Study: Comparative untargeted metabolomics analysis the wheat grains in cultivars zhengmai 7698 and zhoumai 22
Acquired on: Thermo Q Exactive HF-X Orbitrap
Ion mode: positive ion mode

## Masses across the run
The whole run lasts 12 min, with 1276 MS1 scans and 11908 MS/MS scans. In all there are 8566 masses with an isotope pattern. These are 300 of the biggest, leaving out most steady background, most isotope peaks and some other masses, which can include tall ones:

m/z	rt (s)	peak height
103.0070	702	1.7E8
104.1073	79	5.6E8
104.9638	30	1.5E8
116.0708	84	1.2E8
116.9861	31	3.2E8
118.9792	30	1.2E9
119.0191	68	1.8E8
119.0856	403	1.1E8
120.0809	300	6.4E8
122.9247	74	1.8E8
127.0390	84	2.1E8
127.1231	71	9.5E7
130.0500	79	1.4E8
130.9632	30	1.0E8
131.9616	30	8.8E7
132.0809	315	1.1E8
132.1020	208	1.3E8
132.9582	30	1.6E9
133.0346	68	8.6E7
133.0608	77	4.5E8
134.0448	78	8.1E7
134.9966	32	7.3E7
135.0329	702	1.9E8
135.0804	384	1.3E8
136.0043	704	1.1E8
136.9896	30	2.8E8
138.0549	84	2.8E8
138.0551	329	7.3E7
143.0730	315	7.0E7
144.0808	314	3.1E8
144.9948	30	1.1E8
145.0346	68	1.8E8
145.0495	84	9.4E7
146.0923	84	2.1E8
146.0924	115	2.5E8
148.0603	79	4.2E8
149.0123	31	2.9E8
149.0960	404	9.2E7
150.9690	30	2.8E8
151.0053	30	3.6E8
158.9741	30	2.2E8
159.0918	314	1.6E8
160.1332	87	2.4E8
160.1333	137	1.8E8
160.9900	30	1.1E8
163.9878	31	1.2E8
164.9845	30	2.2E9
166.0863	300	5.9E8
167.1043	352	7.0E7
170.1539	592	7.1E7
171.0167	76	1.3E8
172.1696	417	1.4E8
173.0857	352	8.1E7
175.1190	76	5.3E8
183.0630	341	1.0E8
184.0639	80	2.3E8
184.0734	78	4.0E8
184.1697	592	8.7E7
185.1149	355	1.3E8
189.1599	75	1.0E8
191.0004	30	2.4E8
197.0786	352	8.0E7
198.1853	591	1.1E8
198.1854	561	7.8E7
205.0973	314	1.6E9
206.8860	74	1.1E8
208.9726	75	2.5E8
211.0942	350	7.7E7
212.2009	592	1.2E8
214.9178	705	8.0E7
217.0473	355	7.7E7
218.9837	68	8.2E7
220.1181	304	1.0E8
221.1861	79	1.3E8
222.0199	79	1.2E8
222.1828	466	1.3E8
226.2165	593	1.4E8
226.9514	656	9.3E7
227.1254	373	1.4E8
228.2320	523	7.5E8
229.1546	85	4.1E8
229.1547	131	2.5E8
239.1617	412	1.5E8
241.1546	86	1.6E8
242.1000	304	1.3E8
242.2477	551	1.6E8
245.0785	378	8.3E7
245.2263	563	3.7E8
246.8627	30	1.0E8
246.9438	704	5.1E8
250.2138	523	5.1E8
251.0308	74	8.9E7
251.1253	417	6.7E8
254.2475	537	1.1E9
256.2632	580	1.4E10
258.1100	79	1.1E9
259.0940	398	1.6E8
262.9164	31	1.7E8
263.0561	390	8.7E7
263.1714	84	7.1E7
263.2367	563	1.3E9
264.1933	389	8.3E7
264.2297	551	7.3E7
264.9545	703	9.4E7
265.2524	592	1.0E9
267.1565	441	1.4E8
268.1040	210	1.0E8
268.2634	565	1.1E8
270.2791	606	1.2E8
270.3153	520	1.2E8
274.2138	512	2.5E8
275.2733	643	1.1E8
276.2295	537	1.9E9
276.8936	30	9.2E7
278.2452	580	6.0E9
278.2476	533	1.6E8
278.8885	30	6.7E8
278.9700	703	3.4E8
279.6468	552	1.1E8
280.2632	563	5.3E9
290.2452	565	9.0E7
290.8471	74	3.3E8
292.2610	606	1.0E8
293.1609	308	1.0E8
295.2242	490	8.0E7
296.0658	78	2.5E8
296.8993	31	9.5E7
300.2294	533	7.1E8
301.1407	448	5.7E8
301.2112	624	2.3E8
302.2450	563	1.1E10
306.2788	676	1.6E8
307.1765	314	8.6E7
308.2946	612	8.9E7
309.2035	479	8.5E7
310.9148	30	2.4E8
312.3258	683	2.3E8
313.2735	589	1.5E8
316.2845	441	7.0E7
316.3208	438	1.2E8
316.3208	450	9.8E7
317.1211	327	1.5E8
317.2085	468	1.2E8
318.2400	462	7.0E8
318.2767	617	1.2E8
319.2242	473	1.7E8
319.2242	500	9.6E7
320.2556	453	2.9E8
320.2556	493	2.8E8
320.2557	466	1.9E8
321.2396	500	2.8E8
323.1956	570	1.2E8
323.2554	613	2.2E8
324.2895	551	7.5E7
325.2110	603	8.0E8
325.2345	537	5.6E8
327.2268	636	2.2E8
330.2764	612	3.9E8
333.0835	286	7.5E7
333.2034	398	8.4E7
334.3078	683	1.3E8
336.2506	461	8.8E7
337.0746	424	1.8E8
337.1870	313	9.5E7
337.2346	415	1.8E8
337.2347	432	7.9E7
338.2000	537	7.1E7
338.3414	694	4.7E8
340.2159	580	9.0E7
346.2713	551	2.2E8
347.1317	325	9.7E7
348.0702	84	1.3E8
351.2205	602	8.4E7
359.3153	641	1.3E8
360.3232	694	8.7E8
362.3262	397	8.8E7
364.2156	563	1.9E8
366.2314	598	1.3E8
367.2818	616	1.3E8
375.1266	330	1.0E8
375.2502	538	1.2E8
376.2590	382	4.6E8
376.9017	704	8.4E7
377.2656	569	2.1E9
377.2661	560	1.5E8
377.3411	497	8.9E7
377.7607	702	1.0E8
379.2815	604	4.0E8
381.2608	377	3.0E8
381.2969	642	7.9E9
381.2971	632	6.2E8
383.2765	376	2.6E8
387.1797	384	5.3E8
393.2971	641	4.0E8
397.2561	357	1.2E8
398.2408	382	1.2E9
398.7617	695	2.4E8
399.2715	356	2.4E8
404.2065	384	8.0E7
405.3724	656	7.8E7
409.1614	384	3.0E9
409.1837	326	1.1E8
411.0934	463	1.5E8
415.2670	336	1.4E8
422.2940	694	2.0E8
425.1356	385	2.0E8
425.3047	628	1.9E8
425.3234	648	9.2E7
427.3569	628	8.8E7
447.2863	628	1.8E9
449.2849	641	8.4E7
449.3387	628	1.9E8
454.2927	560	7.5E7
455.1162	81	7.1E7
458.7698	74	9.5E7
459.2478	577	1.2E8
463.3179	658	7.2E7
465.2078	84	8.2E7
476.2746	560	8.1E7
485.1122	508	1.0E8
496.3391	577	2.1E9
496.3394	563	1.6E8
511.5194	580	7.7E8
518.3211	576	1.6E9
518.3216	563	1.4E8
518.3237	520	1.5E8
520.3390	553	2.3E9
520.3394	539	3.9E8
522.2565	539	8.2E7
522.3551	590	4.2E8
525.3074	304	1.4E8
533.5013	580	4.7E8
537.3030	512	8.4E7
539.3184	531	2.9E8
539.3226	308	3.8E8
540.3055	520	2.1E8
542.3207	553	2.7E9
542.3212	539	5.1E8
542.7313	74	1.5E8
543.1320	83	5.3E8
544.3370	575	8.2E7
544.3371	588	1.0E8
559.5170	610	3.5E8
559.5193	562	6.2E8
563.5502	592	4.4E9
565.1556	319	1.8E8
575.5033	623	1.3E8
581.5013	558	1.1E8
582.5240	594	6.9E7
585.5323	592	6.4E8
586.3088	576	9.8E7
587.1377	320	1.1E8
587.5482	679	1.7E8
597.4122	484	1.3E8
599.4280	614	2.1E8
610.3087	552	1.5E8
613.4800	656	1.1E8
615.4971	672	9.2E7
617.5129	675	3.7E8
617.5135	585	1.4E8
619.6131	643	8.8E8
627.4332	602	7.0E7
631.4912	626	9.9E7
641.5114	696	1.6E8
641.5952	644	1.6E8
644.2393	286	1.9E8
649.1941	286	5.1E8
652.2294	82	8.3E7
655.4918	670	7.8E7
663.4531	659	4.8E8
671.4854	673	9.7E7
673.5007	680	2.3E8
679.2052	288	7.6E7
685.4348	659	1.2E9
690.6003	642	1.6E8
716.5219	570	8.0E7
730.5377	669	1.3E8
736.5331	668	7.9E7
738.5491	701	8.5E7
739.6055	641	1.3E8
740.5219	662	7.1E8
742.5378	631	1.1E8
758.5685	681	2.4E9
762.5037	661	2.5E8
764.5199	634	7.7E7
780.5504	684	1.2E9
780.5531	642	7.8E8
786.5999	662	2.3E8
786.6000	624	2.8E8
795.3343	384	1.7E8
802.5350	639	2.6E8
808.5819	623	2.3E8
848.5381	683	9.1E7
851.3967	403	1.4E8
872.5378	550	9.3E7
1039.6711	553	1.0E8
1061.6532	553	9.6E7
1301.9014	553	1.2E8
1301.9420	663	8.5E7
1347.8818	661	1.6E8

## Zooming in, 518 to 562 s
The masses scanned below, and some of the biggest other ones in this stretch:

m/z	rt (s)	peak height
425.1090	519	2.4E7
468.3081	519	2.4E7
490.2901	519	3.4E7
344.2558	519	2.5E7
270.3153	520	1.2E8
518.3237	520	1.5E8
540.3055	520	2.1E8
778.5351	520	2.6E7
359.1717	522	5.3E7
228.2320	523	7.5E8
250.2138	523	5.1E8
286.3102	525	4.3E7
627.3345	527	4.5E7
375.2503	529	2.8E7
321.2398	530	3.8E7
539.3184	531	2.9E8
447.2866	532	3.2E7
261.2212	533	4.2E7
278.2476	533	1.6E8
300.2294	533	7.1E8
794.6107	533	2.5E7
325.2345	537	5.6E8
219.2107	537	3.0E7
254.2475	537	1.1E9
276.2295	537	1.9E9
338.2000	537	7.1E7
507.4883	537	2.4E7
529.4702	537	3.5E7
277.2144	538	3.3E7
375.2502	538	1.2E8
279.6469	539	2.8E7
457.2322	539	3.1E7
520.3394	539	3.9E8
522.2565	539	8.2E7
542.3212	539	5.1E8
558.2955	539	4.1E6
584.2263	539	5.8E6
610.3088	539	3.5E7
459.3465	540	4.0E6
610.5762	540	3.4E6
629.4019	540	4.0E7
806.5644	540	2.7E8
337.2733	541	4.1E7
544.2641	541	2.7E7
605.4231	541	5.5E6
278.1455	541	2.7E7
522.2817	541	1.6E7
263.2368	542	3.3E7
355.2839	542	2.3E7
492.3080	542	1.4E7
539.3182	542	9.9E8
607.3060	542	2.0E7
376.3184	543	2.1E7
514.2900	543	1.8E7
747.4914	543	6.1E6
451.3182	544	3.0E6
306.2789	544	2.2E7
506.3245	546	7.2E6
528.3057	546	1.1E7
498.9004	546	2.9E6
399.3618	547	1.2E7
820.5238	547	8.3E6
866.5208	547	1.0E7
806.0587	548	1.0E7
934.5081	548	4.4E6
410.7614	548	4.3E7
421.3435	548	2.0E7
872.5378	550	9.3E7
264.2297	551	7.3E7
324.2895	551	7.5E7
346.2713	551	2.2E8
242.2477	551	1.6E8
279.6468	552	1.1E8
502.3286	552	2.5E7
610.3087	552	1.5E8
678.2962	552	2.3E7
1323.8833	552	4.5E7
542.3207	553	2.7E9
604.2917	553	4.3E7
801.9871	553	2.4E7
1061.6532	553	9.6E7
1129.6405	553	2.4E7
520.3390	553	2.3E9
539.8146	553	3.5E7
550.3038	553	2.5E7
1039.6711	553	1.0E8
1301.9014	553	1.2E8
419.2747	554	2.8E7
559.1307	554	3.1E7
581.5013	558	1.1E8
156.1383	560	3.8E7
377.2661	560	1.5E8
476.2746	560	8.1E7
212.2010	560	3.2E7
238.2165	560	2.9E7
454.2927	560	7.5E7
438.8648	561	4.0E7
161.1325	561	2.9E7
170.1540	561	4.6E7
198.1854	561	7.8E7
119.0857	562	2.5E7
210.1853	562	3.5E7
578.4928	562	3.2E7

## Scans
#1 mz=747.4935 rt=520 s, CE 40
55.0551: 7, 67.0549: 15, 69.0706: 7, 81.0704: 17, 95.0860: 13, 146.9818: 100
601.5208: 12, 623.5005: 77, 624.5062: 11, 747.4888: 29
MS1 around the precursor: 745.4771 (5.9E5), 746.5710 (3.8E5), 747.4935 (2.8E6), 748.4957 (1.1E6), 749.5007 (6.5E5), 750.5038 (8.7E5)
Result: Fragments with one fitting formula: 95.0860 C7H11+, 81.0704 C6H9+, 69.0706 C5H9+, 67.0549 C5H7+, 55.0551 C4H7+.

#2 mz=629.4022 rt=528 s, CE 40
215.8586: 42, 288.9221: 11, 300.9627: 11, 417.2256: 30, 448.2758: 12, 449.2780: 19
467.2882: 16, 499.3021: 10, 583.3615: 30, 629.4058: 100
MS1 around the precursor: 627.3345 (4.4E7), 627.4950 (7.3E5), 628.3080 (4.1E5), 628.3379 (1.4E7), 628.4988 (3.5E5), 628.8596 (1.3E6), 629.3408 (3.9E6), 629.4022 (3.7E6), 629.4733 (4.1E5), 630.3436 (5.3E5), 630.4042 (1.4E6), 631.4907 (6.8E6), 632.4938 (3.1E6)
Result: Neutral losses: C2H6O to 583.3615. The spectrum may be mixed.

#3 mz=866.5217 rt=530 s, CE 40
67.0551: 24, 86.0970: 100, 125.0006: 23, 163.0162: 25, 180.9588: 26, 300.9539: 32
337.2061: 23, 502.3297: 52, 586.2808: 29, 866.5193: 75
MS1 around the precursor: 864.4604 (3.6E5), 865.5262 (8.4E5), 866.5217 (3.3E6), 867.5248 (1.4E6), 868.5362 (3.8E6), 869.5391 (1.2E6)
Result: Fragments with one fitting formula: 86.0970 C5H12N+, 67.0551 C5H7+.

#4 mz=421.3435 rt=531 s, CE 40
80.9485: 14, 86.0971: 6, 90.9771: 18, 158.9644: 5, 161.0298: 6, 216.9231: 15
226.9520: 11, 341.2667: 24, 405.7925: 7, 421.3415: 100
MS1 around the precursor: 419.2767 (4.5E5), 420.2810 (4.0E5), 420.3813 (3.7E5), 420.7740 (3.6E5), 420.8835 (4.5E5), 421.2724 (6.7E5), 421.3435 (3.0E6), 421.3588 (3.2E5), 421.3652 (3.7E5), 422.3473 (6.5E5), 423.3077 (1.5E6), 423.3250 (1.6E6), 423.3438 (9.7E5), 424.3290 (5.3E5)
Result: Fragments with one fitting formula: 86.0971 C5H12N+. Often a marker: 86.0971 (leucine or isoleucine immonium); isomers are possible.

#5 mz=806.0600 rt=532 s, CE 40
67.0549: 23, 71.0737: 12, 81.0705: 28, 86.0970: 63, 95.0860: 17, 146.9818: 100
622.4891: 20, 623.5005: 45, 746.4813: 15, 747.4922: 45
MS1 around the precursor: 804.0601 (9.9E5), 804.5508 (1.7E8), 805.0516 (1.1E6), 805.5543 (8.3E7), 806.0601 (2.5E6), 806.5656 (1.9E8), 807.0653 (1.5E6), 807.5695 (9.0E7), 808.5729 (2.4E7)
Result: Fragments with one fitting formula: 95.0860 C7H11+, 86.0970 C5H12N+, 81.0705 C6H9+, 67.0549 C5H7+. Often a marker: 86.0970 (leucine or isoleucine immonium); isomers are possible. The spectrum may be mixed.

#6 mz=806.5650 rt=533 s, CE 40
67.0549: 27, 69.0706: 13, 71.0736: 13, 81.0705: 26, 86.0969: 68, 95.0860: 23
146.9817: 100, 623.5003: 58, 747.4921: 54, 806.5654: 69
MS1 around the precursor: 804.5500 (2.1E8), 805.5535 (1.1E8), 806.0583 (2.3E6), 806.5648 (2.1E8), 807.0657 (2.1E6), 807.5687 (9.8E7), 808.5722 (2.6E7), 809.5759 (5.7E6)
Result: Neutral losses: C3H9N to 747.4921. Best ion formula, uncertain: C44H82NNaO8P+. Estimated probability 0.88. Class: Glycerophospholipids.

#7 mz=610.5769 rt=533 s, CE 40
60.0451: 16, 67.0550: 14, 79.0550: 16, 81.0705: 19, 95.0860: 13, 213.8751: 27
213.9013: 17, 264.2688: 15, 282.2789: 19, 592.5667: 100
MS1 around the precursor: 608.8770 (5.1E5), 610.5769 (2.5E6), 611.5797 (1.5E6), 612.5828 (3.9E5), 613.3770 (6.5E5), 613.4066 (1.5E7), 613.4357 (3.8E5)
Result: Neutral losses: H2O to 592.5667. Likely the lipid Cer 38:1;O3 (C38H75NO4, [M+H]+). Estimated probability 0.89.

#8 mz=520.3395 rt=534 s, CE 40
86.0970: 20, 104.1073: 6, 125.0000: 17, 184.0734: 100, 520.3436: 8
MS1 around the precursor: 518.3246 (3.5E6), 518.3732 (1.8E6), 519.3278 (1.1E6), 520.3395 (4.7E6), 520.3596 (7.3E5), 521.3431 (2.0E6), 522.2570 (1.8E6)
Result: [M+H]+ of LPC 18:2, C26H50NO7P (rule-based lipid annotation).

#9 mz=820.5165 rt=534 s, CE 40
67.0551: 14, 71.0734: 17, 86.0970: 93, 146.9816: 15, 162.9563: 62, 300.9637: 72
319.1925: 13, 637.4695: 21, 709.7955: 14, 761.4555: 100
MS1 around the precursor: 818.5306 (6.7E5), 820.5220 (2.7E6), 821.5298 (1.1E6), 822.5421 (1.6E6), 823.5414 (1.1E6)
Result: Fragments with one fitting formula: 86.0970 C5H12N+, 67.0551 C5H7+. Often a marker: 86.0970 (leucine or isoleucine immonium); isomers are possible.

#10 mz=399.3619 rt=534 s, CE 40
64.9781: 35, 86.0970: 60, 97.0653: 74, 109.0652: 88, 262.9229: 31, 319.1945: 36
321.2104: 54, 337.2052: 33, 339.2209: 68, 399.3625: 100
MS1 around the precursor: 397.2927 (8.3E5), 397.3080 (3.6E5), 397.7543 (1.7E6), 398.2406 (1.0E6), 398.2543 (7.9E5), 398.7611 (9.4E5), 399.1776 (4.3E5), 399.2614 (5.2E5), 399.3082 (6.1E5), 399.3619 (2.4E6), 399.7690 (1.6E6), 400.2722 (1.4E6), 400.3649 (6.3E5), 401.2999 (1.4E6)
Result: Fragments with one fitting formula: 109.0652 C7H9O+, 97.0653 C6H9O+, 86.0970 C5H12N+. The spectrum may be mixed.

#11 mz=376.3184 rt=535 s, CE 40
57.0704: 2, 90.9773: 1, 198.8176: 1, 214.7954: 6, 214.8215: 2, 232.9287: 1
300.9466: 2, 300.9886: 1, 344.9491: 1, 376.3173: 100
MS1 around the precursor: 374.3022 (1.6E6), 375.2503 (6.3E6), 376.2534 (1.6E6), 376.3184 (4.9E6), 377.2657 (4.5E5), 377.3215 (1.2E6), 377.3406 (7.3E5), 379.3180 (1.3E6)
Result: Fragments with one fitting formula: 57.0704 C4H9+.

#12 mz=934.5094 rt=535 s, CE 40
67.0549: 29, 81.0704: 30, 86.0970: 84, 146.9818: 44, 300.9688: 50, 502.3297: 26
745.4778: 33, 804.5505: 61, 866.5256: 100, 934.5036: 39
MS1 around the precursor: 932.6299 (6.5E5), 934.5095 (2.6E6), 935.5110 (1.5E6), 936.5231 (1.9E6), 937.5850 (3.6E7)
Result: Fragments with one fitting formula: 86.0970 C5H12N+, 81.0704 C6H9+, 67.0549 C5H7+. Often a marker: 86.0970 (leucine or isoleucine immonium); isomers are possible.

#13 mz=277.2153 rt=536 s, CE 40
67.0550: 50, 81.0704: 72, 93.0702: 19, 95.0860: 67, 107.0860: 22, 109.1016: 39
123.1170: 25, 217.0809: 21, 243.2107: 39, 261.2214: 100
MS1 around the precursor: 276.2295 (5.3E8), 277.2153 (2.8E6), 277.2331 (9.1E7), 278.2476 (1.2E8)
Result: Best ion formula, uncertain: C18H29O2+. Estimated probability 0.79. The spectrum may be mixed.

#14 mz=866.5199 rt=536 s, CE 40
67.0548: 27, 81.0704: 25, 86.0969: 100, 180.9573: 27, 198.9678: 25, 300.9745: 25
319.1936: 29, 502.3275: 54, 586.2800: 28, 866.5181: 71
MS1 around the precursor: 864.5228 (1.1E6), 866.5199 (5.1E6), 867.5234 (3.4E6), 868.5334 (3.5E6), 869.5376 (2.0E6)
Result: Fragments with one fitting formula: 86.0969 C5H12N+, 81.0704 C6H9+, 67.0548 C5H7+.

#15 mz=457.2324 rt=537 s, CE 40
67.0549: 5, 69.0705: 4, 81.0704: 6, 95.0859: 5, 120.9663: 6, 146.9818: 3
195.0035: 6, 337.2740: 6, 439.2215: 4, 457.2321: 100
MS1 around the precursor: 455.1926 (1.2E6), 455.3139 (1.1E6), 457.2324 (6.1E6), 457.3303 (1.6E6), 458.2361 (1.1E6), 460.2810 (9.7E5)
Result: Neutral losses: H2O to 439.2215. Likely the lipid LPA 18:2 (C21H39O7P, [M+Na]+). Estimated probability 0.90.

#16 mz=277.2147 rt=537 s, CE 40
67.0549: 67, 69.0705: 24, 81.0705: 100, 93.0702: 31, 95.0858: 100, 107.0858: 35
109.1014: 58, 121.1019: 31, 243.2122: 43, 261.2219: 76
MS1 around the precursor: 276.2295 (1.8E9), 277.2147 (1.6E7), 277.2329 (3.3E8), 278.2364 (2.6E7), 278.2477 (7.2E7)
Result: Best ion formula, uncertain: C18H29O2+. Estimated probability 0.79.

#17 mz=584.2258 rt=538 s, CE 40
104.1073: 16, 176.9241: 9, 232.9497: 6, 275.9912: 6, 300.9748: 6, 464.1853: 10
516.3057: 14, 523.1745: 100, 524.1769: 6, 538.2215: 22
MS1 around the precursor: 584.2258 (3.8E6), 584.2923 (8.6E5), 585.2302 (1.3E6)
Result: Neutral losses: CH2O2 to 538.2215. Fragments with one fitting formula: 104.1073 C5H14NO+. Often a marker: 104.1073 (choline); isomers are possible.

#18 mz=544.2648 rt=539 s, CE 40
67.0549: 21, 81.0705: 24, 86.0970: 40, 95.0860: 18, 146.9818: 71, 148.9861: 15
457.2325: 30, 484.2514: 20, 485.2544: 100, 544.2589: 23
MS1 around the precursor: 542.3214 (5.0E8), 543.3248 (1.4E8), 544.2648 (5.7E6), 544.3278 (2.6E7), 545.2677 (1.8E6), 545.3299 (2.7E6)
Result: Tentatively the lipid LPS 18:2 (C24H44NO9P, [M+Na]+). Estimated probability 0.67. The spectrum may be mixed.

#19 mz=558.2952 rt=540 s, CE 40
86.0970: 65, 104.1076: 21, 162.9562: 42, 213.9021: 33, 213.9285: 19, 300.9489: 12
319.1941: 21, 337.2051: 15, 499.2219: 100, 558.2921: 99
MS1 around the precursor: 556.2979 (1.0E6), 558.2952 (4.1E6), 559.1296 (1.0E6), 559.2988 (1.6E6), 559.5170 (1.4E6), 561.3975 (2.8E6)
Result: Appears at about the same time as scan 8, and the two masses fit one molecule, C26H50NO7P, as [M+H]+ there and [M+K]+ here. From this scan alone: Neutral losses: C3H9N to 499.2219. Fragments with one fitting formula: 104.1076 C5H14NO+, 86.0970 C5H12N+. Often a marker: 104.1076 (choline), 86.0970 (leucine or isoleucine immonium); isomers are possible.

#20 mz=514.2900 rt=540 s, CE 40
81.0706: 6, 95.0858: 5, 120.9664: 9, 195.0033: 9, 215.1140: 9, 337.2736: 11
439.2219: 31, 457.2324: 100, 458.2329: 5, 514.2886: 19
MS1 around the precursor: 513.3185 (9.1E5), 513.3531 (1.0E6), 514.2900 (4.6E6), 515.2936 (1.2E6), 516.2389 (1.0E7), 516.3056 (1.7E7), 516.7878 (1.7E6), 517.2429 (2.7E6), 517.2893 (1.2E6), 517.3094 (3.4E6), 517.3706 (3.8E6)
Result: C24H46NNaO7P+; most likely C24H46NO7P as [M+Na]+. No structure assigned. Estimated probability 0.89. Class: Glycerophospholipids.
Structure candidates for C24H46NO7P [M+Na]+, most likely first: CCCCCC=CCC=CCCCCCCCC(=O)OCC(O)COP(=O)(O)OCCNC (in silico) (0.19); CCCCCC=CCC=CCCCCCCCC(=O)OC(CO)COP(=O)(O)OCCNC (in silico) (0.03); none of these (0.78)

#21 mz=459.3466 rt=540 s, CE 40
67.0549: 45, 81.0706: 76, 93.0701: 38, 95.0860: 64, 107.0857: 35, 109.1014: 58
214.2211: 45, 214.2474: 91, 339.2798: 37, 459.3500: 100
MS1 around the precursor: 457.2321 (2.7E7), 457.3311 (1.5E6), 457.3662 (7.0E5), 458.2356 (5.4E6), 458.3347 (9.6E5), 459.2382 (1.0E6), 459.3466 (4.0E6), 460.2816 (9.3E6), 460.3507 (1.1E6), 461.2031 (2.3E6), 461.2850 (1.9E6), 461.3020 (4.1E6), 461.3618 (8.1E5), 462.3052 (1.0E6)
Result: Best ion formula, uncertain: C29H47O4+. Estimated probability 0.59.

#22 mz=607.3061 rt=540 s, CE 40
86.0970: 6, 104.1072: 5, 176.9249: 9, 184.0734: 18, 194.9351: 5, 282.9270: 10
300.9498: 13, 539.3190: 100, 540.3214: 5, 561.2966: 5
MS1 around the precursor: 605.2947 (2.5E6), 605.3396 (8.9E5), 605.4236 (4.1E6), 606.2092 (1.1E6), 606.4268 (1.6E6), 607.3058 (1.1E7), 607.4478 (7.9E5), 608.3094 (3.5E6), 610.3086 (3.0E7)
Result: Fragments with one fitting formula: 104.1072 C5H14NO+, 86.0970 C5H12N+.

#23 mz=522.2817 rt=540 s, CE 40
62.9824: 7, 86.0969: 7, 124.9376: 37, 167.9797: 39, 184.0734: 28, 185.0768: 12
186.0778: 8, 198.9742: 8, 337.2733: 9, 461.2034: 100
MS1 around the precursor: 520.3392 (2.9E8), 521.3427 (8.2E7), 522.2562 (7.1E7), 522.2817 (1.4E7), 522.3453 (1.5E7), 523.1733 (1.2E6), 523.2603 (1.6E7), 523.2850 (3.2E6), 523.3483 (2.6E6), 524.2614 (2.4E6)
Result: Elutes with scan 18, and together they fit one molecule, C24H44NO9P, as [M+Na]+ there and [M+H]+ here. That would make the ion C24H45NO9P+.

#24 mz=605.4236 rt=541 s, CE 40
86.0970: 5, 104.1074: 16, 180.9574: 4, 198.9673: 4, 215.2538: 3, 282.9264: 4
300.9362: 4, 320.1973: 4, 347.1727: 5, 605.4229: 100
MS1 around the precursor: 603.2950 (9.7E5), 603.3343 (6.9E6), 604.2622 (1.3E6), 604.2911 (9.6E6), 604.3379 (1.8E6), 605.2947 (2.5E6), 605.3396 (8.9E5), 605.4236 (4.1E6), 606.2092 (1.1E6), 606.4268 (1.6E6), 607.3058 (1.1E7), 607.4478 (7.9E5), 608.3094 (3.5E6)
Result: Fragments with one fitting formula: 104.1074 C5H14NO+, 86.0970 C5H12N+. Often a marker: 104.1074 (choline), 86.0970 (leucine or isoleucine immonium); isomers are possible.

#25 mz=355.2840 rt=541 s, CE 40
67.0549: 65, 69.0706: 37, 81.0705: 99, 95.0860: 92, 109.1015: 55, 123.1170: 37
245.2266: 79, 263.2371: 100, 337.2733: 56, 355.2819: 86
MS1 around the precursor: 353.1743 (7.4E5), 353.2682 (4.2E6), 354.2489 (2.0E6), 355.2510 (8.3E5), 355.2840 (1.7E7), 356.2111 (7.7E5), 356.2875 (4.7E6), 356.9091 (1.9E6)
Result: Tentative: MG 18:2 (C21H38O4, [M+H]+). The chain is known only by its carbons and double bonds. (monoacylglycerol)

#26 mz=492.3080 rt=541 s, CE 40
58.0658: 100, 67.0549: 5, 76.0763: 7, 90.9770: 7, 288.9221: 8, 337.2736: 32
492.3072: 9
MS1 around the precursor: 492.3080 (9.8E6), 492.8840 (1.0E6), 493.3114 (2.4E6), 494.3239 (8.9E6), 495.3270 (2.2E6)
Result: Appears at about the same time as scan 20, and the two masses fit one molecule, C24H46NO7P, as [M+Na]+ there and [M+H]+ here. So this ion is probably C24H47NO7P+.
Structure candidates for C24H46NO7P [M+H]+, most likely first: CCCCCC=CCC=CCCCCCCCC(=O)OCC(O)COP(=O)(O)OCCNC (in silico) (0.16); CCCCCC=CCC=CCCCCCCCC(=O)OC(CO)COP(=O)(O)OCCNC (in silico) (0.06); none of these (0.78)

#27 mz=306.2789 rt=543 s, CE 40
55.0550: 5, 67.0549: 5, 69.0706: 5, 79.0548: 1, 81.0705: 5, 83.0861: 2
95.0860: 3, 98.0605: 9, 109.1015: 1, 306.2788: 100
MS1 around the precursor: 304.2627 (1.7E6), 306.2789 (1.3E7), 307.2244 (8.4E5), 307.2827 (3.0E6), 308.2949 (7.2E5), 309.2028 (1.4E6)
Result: C20H36NO+; most likely C20H35NO as [M+H]+. No structure assigned. Estimated probability 0.73.

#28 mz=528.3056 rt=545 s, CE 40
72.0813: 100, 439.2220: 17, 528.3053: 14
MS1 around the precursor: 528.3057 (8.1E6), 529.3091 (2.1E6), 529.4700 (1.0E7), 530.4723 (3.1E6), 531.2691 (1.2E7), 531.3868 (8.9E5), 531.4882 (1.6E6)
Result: C25H48NNaO7P+; most likely C25H48NO7P as [M+Na]+. No structure assigned. Estimated probability 0.92. Class: Glycerophospholipids. This ion alone may not settle the call.

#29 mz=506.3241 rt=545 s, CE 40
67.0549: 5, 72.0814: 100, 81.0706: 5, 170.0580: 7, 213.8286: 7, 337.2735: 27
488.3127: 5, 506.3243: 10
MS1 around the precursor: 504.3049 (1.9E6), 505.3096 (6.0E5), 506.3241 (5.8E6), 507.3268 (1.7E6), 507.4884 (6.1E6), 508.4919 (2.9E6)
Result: Appears at about the same time as scan 28, and together they fit one molecule, C25H48NO7P, as [M+Na]+ there and [M+H]+ here. The ion is then C25H49NO7P+.
Structure candidates for C25H48NO7P [M+H]+, most likely first: CCCCCC=CCC=CCCCCCCCC(=O)OC(CO)COP(=O)(O)OCCN(C)C (0.23); CCCCCC=CCC=CCCCCCCCC(=O)OCC(O)COP(=O)(O)OCCN(C)C (in silico) (0.16); none of these (0.61)

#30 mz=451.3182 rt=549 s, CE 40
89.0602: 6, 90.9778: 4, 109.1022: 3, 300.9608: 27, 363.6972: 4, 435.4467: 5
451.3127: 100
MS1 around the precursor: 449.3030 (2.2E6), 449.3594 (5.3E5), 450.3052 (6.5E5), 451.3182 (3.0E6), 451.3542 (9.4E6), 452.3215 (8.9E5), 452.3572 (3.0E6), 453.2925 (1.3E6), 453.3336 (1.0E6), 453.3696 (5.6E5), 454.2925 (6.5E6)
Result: Fragments with one fitting formula: 109.1022 C8H13+, 89.0602 C4H9O2+. Often a marker: 89.0602 (polyethylene glycol unit); isomers are possible. The spectrum may be mixed.

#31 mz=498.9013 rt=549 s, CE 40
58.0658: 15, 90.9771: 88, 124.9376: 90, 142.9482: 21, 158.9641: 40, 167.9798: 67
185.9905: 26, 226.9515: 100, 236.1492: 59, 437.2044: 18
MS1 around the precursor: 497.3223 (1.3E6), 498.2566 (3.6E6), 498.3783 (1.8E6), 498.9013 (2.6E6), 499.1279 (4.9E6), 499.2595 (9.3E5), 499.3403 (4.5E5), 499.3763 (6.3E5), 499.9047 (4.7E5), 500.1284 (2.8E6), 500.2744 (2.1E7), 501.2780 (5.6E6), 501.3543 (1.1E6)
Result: Fragments with one fitting formula: 58.0658 C3H8N+. The spectrum may be mixed.

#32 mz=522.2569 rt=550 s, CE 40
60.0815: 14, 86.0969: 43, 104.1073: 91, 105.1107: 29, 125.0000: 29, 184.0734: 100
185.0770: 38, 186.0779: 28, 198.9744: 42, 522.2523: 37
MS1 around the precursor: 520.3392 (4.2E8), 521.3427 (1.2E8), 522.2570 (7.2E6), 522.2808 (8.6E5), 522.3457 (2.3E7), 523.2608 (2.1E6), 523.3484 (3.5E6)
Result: Best ion formula, uncertain: C25H42NNaO7P+. Estimated probability 0.73. Class: Glycerophospholipids. This scan alone may not settle the call. The spectrum may be mixed.

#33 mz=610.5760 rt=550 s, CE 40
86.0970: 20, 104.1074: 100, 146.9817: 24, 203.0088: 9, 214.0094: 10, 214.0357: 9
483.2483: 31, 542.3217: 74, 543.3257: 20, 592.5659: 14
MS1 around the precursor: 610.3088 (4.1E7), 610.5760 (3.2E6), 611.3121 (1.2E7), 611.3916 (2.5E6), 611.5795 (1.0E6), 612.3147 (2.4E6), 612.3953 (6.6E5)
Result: The ion is C38H76NO4+. This scan alone may not settle the call. Much of the strong signal is not assigned to this ion. The spectrum may be mixed.

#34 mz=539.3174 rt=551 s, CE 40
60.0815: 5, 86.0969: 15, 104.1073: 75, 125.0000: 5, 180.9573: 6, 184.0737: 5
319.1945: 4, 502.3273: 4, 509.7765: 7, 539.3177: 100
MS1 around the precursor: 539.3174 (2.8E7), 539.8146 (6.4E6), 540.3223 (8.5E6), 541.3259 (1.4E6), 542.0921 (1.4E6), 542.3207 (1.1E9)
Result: Fragments with one fitting formula: 104.1073 C5H14NO+, 86.0969 C5H12N+, 60.0815 C3H10N+. Often a marker: 104.1073 (choline); isomers are possible.

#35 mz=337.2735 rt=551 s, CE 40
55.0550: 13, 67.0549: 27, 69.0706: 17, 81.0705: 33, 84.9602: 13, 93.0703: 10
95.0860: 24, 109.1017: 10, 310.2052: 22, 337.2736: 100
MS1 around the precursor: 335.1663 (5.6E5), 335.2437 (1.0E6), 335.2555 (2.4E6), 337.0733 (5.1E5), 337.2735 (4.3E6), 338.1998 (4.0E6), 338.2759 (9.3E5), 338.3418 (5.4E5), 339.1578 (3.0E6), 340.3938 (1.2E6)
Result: Appears at about the same time as scan 25, and together they fit one molecule, C21H38O4, as [M+H]+ there and [M+H-H2O]+ here. Tentatively the lipid MG 18:2 (C21H38O4, [M+H-H2O]+). Estimated probability 0.68.

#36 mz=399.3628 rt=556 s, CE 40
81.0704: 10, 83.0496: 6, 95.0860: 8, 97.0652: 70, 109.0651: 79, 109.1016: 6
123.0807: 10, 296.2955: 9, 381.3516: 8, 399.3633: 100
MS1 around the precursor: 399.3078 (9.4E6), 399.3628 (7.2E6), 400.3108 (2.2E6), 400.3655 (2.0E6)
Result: Tentatively campest-4-en-3-one, CC(C)C(C)CCC(C)C1CCC2C3CCC4=CC(=O)CCC4(C)C3CCC12C (C28H46O, [M+H]+). Estimated probability 0.68. Class: Steroids and steroid derivatives. The spectrum may be mixed.
Structure candidates for C28H46O [M+H]+, most likely first: campest-4-en-3-one, CC(C)C(C)CCC(C)C1CCC2C3CCC4=CC(=O)CCC4(C)C3CCC12C (0.68); CCC(C)CCCC(C)C1CCC2C3CCC4=CC(=O)CCC4(C)C3CCC12C (0.03); none of these (0.29)

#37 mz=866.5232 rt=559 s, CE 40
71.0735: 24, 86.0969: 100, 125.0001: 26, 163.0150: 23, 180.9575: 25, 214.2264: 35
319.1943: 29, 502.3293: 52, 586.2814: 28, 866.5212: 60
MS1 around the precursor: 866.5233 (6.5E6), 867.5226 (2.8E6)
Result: Fragments with one fitting formula: 86.0969 C5H12N+.

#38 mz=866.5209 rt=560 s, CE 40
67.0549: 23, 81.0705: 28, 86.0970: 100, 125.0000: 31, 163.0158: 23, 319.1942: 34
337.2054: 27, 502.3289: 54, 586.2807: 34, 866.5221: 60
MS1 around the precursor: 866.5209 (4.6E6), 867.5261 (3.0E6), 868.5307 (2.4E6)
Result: Fragments with one fitting formula: 86.0970 C5H12N+, 81.0705 C6H9+, 67.0549 C5H7+.

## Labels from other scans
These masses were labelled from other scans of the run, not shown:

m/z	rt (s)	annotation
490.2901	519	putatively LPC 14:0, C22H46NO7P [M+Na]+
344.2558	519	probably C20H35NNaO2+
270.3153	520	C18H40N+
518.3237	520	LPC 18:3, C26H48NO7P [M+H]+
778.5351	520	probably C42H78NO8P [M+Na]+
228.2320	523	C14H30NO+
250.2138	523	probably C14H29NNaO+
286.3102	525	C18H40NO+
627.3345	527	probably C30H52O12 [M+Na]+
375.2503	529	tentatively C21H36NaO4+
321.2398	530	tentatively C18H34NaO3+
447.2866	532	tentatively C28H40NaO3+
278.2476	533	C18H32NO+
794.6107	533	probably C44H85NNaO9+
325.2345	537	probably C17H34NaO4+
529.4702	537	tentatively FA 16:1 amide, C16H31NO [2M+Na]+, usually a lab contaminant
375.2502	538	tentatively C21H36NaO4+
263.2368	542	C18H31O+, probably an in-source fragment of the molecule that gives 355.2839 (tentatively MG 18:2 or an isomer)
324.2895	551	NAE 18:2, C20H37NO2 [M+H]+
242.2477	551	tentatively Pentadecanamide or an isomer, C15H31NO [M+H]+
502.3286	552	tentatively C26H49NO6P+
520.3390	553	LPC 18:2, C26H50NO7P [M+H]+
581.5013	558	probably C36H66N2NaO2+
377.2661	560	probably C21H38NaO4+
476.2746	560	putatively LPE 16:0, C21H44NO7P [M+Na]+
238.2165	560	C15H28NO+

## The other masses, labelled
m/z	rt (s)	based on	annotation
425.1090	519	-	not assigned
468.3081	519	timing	probably [M+H]+ of the molecule that gives 490.2901 (putatively LPC 14:0)
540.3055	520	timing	probably [M+Na]+ of the molecule that gives 518.3237 (LPC 18:3)
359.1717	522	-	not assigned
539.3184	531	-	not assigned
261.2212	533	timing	probably [M+H-NH3]+ of the molecule that gives 278.2476 (C18H31NO)
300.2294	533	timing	probably [M+Na]+ of the molecule that gives 278.2476 (C18H31NO)
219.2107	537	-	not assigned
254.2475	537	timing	probably [M+H]+ of the molecule that gives 529.4702 (tentatively FA 16:1 amide), usually a lab contaminant
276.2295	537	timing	probably [M+Na]+ of the molecule that gives 529.4702 (tentatively FA 16:1 amide), usually a lab contaminant
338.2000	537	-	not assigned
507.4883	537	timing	probably [2M+H]+ of the molecule that gives 529.4702 (tentatively FA 16:1 amide), usually a lab contaminant
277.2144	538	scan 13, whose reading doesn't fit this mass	not assigned
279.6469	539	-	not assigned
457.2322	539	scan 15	likely LPA 18:2, C21H39O7P [M+Na]+
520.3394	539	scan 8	LPC 18:2, C26H50NO7P [M+H]+
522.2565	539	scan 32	tentatively C25H42NNaO7P+ (the spectrum may be mixed)
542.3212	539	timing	probably [M+Na]+ of the molecule that gives 520.3394 (LPC 18:2)
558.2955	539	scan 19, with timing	probably [M+K]+ of the molecule that gives 520.3394 (LPC 18:2)
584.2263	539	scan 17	not assigned
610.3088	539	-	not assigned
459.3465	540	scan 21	tentatively C29H47O4+
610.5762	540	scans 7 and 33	likely Cer 38:1;O3, C38H75NO4 [M+H]+
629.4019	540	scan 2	not assigned
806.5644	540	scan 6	tentatively C44H82NNaO8P+
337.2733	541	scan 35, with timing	probably [M+H-H2O]+ of the molecule that gives 355.2839 (tentatively MG 18:2 or an isomer)
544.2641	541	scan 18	tentatively LPS 18:2, C24H44NO9P [M+Na]+ (the spectrum may be mixed)
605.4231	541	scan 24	not assigned
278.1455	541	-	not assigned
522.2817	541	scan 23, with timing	probably [M+H]+ of the molecule that gives 544.2641 (tentatively LPS 18:2)
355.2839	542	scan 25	tentatively MG 18:2 or an isomer, C21H38O4 [M+H]+
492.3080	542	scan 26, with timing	probably [M+H]+ of the molecule that gives 514.2900 (C24H46NO7P)
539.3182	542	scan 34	not assigned
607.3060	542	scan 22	not assigned
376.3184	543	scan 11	not assigned
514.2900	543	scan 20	probably C24H46NO7P [M+Na]+
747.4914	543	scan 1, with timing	probably an in-source fragment of the molecule that gives 806.5644 (tentatively C44H82NNaO8P+)
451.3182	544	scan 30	not assigned
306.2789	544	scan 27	probably C20H35NO [M+H]+
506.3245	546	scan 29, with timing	probably [M+H]+ of the molecule that gives 528.3057 (C25H48NO7P)
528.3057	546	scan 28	probably C25H48NO7P [M+Na]+
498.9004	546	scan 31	not assigned
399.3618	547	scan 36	tentatively campest-4-en-3-one, C28H46O [M+H]+ (the spectrum may be mixed)
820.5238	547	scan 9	not assigned
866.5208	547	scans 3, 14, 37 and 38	not assigned
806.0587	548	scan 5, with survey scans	probably an isotope peak of 805.0519
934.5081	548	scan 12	not assigned
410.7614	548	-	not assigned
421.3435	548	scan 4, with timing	probably [M+Na]+ of the molecule that gives 399.3618 (tentatively campest-4-en-3-one)
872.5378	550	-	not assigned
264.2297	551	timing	probably [M+Na]+ of the molecule that gives 242.2477 (tentatively Pentadecanamide or an isomer)
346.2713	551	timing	probably [M+Na]+ of the molecule that gives 324.2895 (NAE 18:2)
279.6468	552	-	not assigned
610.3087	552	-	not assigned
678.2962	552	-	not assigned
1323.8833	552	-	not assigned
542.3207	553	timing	probably [M+Na]+ of the molecule that gives 520.3390 (LPC 18:2)
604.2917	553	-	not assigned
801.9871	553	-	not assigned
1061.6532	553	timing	probably [2M+Na]+ of the molecule that gives 520.3390 (LPC 18:2)
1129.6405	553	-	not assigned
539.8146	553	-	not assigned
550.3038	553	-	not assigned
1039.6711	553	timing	probably [2M+H]+ of the molecule that gives 520.3390 (LPC 18:2)
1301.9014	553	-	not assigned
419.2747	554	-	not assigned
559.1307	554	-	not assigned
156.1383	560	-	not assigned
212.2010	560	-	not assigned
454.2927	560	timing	probably [M+H]+ of the molecule that gives 476.2746 (putatively LPE 16:0)
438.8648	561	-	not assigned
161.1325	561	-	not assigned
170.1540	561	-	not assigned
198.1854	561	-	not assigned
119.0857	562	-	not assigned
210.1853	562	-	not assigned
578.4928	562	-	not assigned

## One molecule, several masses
- At 519 s, 2 masses probably come from one molecule, putatively LPC 14:0 (C22H46NO7P): 490.2901 [M+Na]+ and 468.3081 [M+H]+.
- At 520 s, 2 masses probably come from one molecule, LPC 18:3 (C26H48NO7P): 518.3237 [M+H]+ and 540.3055 [M+Na]+.
- At 533 s, 3 masses probably come from one molecule, C18H31NO: 278.2476 [M+H]+, 300.2294 [M+Na]+ and 261.2212 [M+H-NH3]+.
- At 537 s, 4 masses probably come from one molecule, tentatively FA 16:1 amide (C16H31NO), usually a lab contaminant: 529.4702 [2M+Na]+, 254.2475 [M+H]+, 276.2295 [M+Na]+ and 507.4883 [2M+H]+.
- At 539 s, 3 masses probably come from one molecule, LPC 18:2 (C26H50NO7P): 520.3394 [M+H]+, 542.3212 [M+Na]+ and 558.2955 [M+K]+.
- At 541 s, 2 masses probably come from one molecule, tentatively LPS 18:2 (C24H44NO9P): 544.2641 [M+Na]+ and 522.2817 [M+H]+.
- At 542 s, 3 masses probably come from one molecule, tentatively MG 18:2 or an isomer (C21H38O4): 355.2839 [M+H]+, 337.2733 [M+H-H2O]+ and 263.2368 fragment.
- At 543 s, 2 masses probably come from one molecule, C24H46NO7P: 514.2900 [M+Na]+ and 492.3080 [M+H]+.
- At 546 s, 2 masses probably come from one molecule, C25H48NO7P: 528.3057 [M+Na]+ and 506.3245 [M+H]+.
- At 547 s, 2 masses probably come from one molecule, tentatively campest-4-en-3-one (C28H46O): 399.3618 [M+H]+ and 421.3435 [M+Na]+.
- At 551 s, 2 masses probably come from one molecule, NAE 18:2 (C20H37NO2): 324.2895 [M+H]+ and 346.2713 [M+Na]+.
- At 551 s, 2 masses probably come from one molecule, tentatively Pentadecanamide or an isomer (C15H31NO): 242.2477 [M+H]+ and 264.2297 [M+Na]+.
- At 553 s, 4 masses probably come from one molecule, LPC 18:2 (C26H50NO7P): 520.3390 [M+H]+, 542.3207 [M+Na]+, 1039.6711 [2M+H]+ and 1061.6532 [2M+Na]+.
- At 560 s, 2 masses probably come from one molecule, putatively LPE 16:0 (C21H44NO7P): 476.2746 [M+Na]+ and 454.2927 [M+H]+.